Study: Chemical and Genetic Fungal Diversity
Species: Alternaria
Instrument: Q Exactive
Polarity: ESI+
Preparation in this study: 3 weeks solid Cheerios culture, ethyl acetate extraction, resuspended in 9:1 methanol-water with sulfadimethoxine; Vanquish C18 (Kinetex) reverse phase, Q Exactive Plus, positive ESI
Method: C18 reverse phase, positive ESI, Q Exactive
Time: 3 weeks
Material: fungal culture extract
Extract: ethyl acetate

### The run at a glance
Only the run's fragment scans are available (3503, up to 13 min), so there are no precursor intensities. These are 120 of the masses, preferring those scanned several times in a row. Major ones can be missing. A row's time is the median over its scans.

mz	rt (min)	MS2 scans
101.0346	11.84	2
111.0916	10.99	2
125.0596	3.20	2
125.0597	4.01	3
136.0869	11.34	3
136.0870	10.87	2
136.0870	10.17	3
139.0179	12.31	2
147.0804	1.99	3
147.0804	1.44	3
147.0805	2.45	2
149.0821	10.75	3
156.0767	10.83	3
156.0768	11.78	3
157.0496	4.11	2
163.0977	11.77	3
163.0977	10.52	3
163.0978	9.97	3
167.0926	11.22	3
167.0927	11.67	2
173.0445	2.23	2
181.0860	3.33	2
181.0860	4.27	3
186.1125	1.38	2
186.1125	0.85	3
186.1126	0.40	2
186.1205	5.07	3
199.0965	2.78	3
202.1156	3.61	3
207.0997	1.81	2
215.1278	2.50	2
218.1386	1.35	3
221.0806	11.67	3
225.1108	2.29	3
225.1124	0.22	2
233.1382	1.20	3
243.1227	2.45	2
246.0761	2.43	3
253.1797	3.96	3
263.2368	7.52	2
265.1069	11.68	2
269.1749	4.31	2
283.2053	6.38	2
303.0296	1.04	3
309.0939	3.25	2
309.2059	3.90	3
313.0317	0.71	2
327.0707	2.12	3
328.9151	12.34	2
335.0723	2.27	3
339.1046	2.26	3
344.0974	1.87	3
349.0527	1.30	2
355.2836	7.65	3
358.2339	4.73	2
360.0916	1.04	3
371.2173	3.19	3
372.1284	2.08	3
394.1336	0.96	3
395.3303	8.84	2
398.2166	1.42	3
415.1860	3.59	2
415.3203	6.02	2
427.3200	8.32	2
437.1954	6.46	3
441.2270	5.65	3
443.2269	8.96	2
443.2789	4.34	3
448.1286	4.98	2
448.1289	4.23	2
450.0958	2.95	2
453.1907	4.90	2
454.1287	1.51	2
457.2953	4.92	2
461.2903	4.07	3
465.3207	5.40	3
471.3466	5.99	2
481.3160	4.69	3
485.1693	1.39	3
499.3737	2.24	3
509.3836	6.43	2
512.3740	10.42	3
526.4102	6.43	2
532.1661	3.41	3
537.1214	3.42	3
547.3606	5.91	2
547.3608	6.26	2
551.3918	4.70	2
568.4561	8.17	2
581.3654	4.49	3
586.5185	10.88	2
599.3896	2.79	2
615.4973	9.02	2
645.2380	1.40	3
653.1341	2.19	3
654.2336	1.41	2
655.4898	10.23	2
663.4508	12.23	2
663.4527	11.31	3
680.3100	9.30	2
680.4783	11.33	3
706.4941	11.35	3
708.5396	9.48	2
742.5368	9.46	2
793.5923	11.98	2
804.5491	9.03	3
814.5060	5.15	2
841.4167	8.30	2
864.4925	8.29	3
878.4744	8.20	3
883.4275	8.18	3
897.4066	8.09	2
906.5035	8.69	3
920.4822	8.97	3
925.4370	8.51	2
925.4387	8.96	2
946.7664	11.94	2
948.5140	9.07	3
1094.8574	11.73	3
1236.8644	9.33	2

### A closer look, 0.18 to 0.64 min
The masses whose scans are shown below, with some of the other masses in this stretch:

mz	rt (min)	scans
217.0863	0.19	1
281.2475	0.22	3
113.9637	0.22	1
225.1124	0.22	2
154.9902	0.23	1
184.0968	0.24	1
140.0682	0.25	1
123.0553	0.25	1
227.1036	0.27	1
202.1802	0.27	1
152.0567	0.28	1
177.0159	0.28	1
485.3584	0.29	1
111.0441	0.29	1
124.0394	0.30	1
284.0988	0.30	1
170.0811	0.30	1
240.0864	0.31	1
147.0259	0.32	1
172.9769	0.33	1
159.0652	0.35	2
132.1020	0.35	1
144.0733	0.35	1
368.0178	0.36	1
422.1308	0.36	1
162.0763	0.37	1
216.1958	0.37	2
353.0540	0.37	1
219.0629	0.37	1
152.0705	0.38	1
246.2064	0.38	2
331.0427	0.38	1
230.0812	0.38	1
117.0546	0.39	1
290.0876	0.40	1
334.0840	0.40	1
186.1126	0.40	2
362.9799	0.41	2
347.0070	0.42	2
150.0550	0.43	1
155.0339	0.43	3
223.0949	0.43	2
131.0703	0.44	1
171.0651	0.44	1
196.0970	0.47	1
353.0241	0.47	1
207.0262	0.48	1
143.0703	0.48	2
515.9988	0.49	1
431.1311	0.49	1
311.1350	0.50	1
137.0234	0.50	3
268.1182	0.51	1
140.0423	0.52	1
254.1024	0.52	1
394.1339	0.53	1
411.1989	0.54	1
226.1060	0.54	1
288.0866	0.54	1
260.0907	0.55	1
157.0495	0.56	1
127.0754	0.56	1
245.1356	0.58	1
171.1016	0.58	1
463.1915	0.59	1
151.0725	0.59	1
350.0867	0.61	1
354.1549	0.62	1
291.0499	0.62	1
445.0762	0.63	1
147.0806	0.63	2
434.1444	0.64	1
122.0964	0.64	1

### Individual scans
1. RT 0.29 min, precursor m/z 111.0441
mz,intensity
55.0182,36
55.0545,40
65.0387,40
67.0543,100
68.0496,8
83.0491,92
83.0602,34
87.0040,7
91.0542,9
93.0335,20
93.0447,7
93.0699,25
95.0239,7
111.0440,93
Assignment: Ion formula C6H7O2+; adduct and structure open.
Peak formulas, by exact mass: 55.0182 C3H3O+ | 55.0545 C4H7+ | 65.0387 C5H5+ | 67.0543 C5H7+ | 83.0491 C5H7O+ | 93.0335 C6H5O+ | 111.0440 precursor

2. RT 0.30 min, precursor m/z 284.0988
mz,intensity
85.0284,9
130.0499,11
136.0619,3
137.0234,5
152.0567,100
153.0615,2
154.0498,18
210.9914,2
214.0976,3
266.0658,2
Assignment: Likely formula C10H13N5O5 ([M+H]+, ion C10H14N5O5+).
Peak formulas, by exact mass: 85.0284 C4H5O2+ | 130.0499 C5H8NO3+ | 137.0234 C7H5O3+ | 152.0567 C5H6N5O+ | 154.0498 C7H8NO3+
Possible structures for C10H13N5O5 [M+H]+ (probability): 5% Crotonoside, Nc1nc(O)nc2c1ncn2C1OC(CO)C(O)C1O | 4% Guanosine, Nc1nc2c(ncn2C2OC(CO)C(O)C2O)c(=O)[nH]1 | 4% 9-pentofuranosyl-9H-purin-6-amine 1-oxide, N=c1c2ncn(C3OC(CO)C(O)C3O)c2ncn1O | 87% other

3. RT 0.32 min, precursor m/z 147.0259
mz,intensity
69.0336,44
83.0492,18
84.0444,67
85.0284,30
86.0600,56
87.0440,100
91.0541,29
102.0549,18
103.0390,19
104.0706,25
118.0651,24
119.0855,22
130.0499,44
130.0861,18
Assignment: Formula: undetermined. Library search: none.

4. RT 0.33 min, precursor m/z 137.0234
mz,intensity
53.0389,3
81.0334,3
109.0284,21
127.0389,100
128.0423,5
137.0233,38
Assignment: Ion formula C7H5O3+; adduct and structure open.

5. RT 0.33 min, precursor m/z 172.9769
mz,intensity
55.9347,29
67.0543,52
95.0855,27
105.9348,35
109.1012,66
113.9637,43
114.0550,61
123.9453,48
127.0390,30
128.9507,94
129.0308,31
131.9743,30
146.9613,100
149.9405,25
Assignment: Likely iron adduct ion: FeC4H7NO3+.

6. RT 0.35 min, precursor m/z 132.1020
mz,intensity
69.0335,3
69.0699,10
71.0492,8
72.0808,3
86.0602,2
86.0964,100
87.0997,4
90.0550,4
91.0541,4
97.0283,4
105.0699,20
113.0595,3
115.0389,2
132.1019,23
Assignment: Likely formula C6H13NO2 ([M+H]+, ion C6H14NO2+). Likely class: Carboxylic acids and derivatives.
Peak formulas, by exact mass: 69.0699 C5H9+ | 71.0492 C4H7O+ | 86.0964 C5H12N+ | 90.0550 C3H8NO2+ | 132.1019 precursor
Possible structures for C6H13NO2 [M+H]+ (probability): 15% Leucine, CC(C)CC(N)C(=O)O | 4% Isoleucine, CCC(C)C(N)C(=O)O | 4% Norleucine, CCCCC(N)C(=O)O | 77% other

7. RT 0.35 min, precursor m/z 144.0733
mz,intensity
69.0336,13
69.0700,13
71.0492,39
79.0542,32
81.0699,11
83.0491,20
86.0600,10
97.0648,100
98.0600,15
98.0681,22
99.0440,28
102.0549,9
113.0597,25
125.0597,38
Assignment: Likely formula C7H10O3 ([M+H]+, ion C7H11O3+). The selected precursor is its M+1 isotope peak.

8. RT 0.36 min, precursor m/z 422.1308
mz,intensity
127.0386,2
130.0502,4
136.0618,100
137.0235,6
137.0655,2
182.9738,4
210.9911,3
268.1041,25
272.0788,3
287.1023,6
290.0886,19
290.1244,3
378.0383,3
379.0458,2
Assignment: Tentative composition C17H20N5O8+.
Peak formulas, by exact mass: 136.0618 C5H6N5+ | 137.0235 C7H5O3+ | 268.1041 C10H14N5O4+ | 287.1023 C15H15N2O4+ | 290.0886 C12H12N5O4+

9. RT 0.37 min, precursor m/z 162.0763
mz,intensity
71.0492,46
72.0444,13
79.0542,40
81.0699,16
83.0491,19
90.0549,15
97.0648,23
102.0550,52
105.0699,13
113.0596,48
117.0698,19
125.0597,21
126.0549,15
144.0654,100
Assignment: Likely formula C6H11NO4 ([M+H]+, ion C6H12NO4+).
Peak formulas, by exact mass: 71.0492 C4H7O+ | 72.0444 C3H6NO+ | 83.0491 C5H7O+ | 90.0549 C3H8NO2+ | 102.0550 C4H8NO2+ | 126.0549 C6H8NO2+ | 144.0654 C6H10NO3+

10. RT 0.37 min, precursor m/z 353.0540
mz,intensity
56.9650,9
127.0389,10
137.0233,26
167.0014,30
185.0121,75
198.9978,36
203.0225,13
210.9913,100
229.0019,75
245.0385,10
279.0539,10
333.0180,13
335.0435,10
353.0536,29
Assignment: Likely calcium adduct ion: CaC9H18N4O6Cl+.

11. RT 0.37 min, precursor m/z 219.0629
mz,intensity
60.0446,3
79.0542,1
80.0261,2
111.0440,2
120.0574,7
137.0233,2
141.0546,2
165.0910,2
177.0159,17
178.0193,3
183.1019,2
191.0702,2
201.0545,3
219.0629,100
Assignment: Likely formula C10H12O4 ([M+Na]+, ion C10H12NaO4+).
Peak formulas, by exact mass: 79.0542 C6H7+ | 80.0261 C5H4O+• | 111.0440 C6H7O2+ | 120.0574 C8H8O+• | 137.0233 C7H5O3+ | 141.0546 C7H9O3+ | 177.0159 C7H6NaO4+ | 219.0629 precursor

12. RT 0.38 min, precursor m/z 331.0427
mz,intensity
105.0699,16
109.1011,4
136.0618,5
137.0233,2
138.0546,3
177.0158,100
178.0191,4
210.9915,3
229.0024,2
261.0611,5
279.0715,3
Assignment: Tentative composition C11H16KO9+. This ion alone may not settle the call.
Peak formulas, by exact mass: 105.0699 C8H9+ | 177.0158 C4H10KO5+ | 261.0611 C10H13O8+

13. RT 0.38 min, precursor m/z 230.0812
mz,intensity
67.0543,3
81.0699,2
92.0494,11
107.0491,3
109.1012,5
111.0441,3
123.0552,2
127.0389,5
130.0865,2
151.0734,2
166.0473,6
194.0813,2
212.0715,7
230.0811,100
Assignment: Tentative composition C13H12NO3+.
Peak formulas, by exact mass: 67.0543 C5H7+ | 92.0494 C6H6N+ | 107.0491 C7H7O+ | 111.0441 C6H7O2+ | 127.0389 C6H7O3+ | 212.0715 C13H10NO2+ | 230.0811 precursor

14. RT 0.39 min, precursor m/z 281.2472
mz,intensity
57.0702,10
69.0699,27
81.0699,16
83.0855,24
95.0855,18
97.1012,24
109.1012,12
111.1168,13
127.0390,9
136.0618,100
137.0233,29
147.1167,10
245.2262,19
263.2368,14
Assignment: Ion formula C18H33O2+; adduct and structure open.
Peak formulas, by exact mass: 57.0702 C4H9+ | 69.0699 C5H9+ | 81.0699 C6H9+ | 83.0855 C6H11+ | 95.0855 C7H11+ | 97.1012 C7H13+ | 109.1012 C8H13+ | 111.1168 C8H15+ | 147.1167 C11H15+ | 245.2262 C18H29+ | 263.2368 C18H31O+

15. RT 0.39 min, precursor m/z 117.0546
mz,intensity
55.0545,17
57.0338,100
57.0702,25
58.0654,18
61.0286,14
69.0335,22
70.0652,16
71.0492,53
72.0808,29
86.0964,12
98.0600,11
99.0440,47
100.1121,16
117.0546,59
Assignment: Neutral losses: H2O to 99.0440, CH2O2 to 71.0492, C2H4O2 to 57.0338. Small ions: 99.0440 C5H7O2+, 71.0492 C4H7O+, 69.0335 C4H5O+, 61.0286 C2H5O2+, 57.0702 C4H9+, 57.0338 C3H5O+, 55.0545 C4H7+. Formula: undetermined. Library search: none.

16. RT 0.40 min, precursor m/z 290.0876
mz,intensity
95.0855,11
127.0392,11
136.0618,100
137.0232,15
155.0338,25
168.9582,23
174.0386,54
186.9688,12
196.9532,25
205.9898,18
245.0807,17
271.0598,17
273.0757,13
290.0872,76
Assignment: Small ions: 155.0338 C7H7O4+, 136.0618 C5H6N5+, 127.0392 C6H7O3+. Often a marker: 136.0618 (protonated adenine); isomers are possible. Formula: undetermined. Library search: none.

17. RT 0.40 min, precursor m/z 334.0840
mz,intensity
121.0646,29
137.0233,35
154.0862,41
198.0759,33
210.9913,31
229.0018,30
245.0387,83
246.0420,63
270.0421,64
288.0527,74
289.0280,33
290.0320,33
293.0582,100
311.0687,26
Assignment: Small ions: 154.0862 C8H12NO2+, 121.0646 C8H9O+. Formula: undetermined. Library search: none.

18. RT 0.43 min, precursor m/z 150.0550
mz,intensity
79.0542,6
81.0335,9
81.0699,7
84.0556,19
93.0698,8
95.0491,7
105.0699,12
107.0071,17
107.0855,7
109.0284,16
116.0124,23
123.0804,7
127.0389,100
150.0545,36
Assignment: Ion formula C8H8NO2+; adduct and structure open. A better scan would help confirm this.

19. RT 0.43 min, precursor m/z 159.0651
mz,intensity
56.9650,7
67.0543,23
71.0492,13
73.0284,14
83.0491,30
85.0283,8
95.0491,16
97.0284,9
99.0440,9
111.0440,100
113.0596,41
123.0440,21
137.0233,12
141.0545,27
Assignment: Level 3: related to the [M+H-H2O]+ ion of Quinic acid, O=C(O)C1(O)CC(O)C(O)C(O)C1, with -O (-15.9949 Da). That gives C7H11O4+. The formula is firmer than the structure.
Peak formulas, by exact mass: 67.0543 C5H7+ | 71.0492 C4H7O+ | 83.0491 C5H7O+ | 85.0283 C4H5O2+ | 95.0491 C6H7O+ | 97.0284 C5H5O2+ | 99.0440 C5H7O2+ | 111.0440 C6H7O2+ | 113.0596 C6H9O2+ | 123.0440 C7H7O2+ | 141.0545 C7H9O3+

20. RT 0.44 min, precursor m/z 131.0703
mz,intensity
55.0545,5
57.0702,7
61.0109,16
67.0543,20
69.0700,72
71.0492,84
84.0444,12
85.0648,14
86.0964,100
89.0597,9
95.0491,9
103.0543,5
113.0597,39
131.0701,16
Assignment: Neutral losses: H2O to 113.0597, CH2O2 to 85.0648, C2H4O2 to 71.0492, CH2O2 + H2O to 67.0543. Small ions: 113.0597 C6H9O2+, 89.0597 C4H9O2+, 85.0648 C5H9O+, 84.0444 C4H6NO+, 71.0492 C4H7O+, 69.0700 C5H9+, 67.0543 C5H7+, 57.0702 C4H9+, 55.0545 C4H7+. Formula: undetermined. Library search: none.

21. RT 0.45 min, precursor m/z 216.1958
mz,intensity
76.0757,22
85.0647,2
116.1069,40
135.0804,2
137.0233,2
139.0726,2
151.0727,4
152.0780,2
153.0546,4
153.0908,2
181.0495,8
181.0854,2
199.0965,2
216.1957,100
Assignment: Likely formula C12H25NO2 ([M+H]+, ion C12H26NO2+). A better scan would help confirm this.
Peak formulas, by exact mass: 76.0757 C3H10NO+ | 85.0647 C5H9O+ | 116.1069 C6H14NO+ | 216.1957 precursor
Possible structures (probability): 13% 1-(2-hydroxypropyl)-2,2,6,6-tetramethylpiperidin-4-ol, CC(O)CN1C(C)(C)CC(O)CC1(C)C as [M+H]+ | 8% 1-(3-hydroxypropyl)-2,2,6,6-tetramethylpiperidin-4-ol, CC1(C)CC(O)CC(C)(C)N1CCCO as [M+H]+ (in silico) | 3% CC1(C)CC(O)CC(C)(C)[N+]1(C)CCO as [M]+ | 76% other

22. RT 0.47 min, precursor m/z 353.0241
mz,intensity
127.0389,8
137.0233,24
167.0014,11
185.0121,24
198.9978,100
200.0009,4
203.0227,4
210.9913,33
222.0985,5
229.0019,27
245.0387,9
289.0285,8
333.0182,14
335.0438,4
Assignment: Neutral losses: HF to 333.0182. Small ions: 127.0389 C6H7O3+. Formula: undetermined. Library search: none.

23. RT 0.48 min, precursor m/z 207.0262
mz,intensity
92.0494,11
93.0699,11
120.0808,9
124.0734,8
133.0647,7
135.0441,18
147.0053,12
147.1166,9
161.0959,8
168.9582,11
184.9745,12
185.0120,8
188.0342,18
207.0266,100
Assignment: Neutral losses: C2H4O2 to 147.0053. Formula: undetermined. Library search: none.

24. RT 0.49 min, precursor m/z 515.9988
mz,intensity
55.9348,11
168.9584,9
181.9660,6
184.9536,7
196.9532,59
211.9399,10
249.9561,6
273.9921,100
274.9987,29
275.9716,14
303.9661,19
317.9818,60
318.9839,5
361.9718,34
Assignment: Likely inorganic or metal-containing ion.

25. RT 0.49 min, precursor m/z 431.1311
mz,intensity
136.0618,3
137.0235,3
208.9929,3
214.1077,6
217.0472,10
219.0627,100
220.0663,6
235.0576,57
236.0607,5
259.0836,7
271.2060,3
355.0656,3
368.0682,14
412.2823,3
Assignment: Likely formula C20H24O9 ([M+Na]+, ion C20H24NaO9+).
Peak formulas, by exact mass: 217.0472 C10H10NaO4+ | 219.0627 C10H12NaO4+ | 235.0576 C10H12NaO5+

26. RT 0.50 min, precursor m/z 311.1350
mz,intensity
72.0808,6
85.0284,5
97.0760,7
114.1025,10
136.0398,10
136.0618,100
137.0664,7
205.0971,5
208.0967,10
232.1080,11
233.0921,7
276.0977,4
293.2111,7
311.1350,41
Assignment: Small ions: 136.0618 C5H6N5+, 114.1025 C5H12N3+, 97.0760 C5H9N2+, 72.0808 C4H10N+. Often a marker: 136.0618 (protonated adenine); isomers are possible. Formula: undetermined. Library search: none.

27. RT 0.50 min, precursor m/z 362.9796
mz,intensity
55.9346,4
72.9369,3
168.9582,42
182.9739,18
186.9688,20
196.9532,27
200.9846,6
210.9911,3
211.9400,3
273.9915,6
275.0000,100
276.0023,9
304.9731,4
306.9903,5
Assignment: Likely inorganic or metal-containing ion.

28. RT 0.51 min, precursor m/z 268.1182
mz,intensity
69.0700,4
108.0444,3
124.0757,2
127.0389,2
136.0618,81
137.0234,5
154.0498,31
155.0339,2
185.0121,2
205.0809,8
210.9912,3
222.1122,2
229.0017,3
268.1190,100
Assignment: Small ions: 154.0498 C7H8NO3+, 136.0618 C5H6N5+. Often a marker: 136.0618 (protonated adenine); isomers are possible. Formula: undetermined. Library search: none.

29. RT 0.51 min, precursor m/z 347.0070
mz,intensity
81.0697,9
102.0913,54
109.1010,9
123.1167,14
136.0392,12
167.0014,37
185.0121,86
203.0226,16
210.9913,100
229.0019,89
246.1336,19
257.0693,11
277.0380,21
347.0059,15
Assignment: Small ions: 123.1167 C9H15+, 109.1010 C8H13+, 102.0913 C5H12NO+, 81.0697 C6H9+. Formula candidates: C10H13ClN2NaO6S+ 0.11. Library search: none.

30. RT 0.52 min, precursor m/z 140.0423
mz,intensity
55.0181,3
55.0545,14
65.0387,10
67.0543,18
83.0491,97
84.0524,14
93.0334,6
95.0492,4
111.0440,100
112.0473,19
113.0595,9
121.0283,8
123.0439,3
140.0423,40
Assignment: Ion formula C7H7O3+; adduct and structure open. The selected precursor is its M+1 isotope peak.

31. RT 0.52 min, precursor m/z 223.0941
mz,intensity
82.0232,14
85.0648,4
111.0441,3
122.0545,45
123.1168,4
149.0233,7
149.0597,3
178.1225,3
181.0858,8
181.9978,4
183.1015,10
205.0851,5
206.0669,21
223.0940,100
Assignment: Tentative composition C10H16NaO4+.

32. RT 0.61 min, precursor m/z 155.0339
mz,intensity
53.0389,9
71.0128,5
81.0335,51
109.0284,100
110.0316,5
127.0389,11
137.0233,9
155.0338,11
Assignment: Ion formula C7H7O4+; adduct and structure open.
Peak formulas, by exact mass: 53.0389 C4H5+ | 71.0128 C3H3O2+ | 81.0335 C5H5O+ | 109.0284 C6H5O2+ | 127.0389 C6H7O3+ | 137.0233 C7H5O3+ | 155.0338 precursor

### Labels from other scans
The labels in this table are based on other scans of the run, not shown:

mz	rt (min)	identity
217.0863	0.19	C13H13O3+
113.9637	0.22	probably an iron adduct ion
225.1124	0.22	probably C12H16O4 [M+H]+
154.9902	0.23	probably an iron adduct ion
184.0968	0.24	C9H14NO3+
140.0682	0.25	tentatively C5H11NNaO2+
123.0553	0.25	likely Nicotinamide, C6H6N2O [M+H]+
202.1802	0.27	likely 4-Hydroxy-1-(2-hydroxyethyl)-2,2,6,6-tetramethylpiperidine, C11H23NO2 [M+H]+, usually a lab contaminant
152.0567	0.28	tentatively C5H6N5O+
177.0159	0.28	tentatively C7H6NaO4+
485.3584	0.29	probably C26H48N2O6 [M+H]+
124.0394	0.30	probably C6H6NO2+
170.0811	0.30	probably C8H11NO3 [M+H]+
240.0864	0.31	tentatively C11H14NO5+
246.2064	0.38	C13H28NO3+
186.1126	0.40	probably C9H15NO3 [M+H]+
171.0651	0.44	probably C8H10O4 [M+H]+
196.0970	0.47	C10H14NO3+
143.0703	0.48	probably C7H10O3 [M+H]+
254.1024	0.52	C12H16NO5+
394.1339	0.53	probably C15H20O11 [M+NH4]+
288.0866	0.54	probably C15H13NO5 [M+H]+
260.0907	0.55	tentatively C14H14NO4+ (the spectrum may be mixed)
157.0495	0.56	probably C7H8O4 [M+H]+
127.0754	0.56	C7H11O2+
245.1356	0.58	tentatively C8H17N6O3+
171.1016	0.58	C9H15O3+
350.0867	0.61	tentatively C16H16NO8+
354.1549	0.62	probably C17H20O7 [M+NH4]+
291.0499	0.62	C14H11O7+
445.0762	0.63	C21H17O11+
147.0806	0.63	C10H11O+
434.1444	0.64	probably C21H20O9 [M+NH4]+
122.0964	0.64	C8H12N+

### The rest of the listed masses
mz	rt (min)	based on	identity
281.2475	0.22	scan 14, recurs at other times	C18H33O2+ (perhaps background, or a peak's tail)
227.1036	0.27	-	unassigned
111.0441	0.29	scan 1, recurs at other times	C6H7O2+ (perhaps background, or a peak's tail)
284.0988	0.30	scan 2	probably C10H13N5O5 [M+H]+
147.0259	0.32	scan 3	unassigned
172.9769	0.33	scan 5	probably an iron adduct ion
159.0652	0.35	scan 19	C7H11O4+
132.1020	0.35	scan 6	probably C6H13NO2 [M+H]+
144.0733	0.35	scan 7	perhaps an isotope peak of C7H11O3+
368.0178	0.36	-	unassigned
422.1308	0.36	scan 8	tentatively C17H20N5O8+
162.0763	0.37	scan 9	probably C6H11NO4 [M+H]+
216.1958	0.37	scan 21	probably C12H25NO2 [M+H]+
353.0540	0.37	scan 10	probably a calcium adduct ion
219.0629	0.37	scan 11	probably C10H12O4 [M+Na]+
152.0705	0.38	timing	probably [M+H-H2O]+ of the molecule that gives 170.0811 (C8H11NO3)
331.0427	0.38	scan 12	tentatively C11H16KO9+
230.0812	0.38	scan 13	tentatively C13H12NO3+
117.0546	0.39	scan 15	unassigned
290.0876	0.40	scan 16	unassigned
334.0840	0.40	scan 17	unassigned
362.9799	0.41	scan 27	probably an inorganic or metal-containing ion
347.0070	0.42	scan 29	unassigned
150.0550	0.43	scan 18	probably C8H8NO2+
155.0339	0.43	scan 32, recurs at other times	C7H7O4+ (perhaps background, or a peak's tail)
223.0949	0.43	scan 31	tentatively C10H16NaO4+
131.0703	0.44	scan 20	unassigned
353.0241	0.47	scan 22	unassigned
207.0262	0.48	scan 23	unassigned
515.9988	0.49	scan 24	probably an inorganic or metal-containing ion
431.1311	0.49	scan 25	probably C20H24O9 [M+Na]+
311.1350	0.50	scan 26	unassigned
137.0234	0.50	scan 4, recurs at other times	probably C7H5O3+ (perhaps background, or a peak's tail)
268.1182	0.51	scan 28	unassigned
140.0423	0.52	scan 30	perhaps an isotope peak of C7H7O3+
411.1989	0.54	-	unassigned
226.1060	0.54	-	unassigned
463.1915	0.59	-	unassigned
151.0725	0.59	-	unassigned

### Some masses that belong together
- At 0.30 min, 2 masses probably come from one molecule, C8H11NO3: 170.0811 [M+H]+ and 152.0705 [M+H-H2O]+.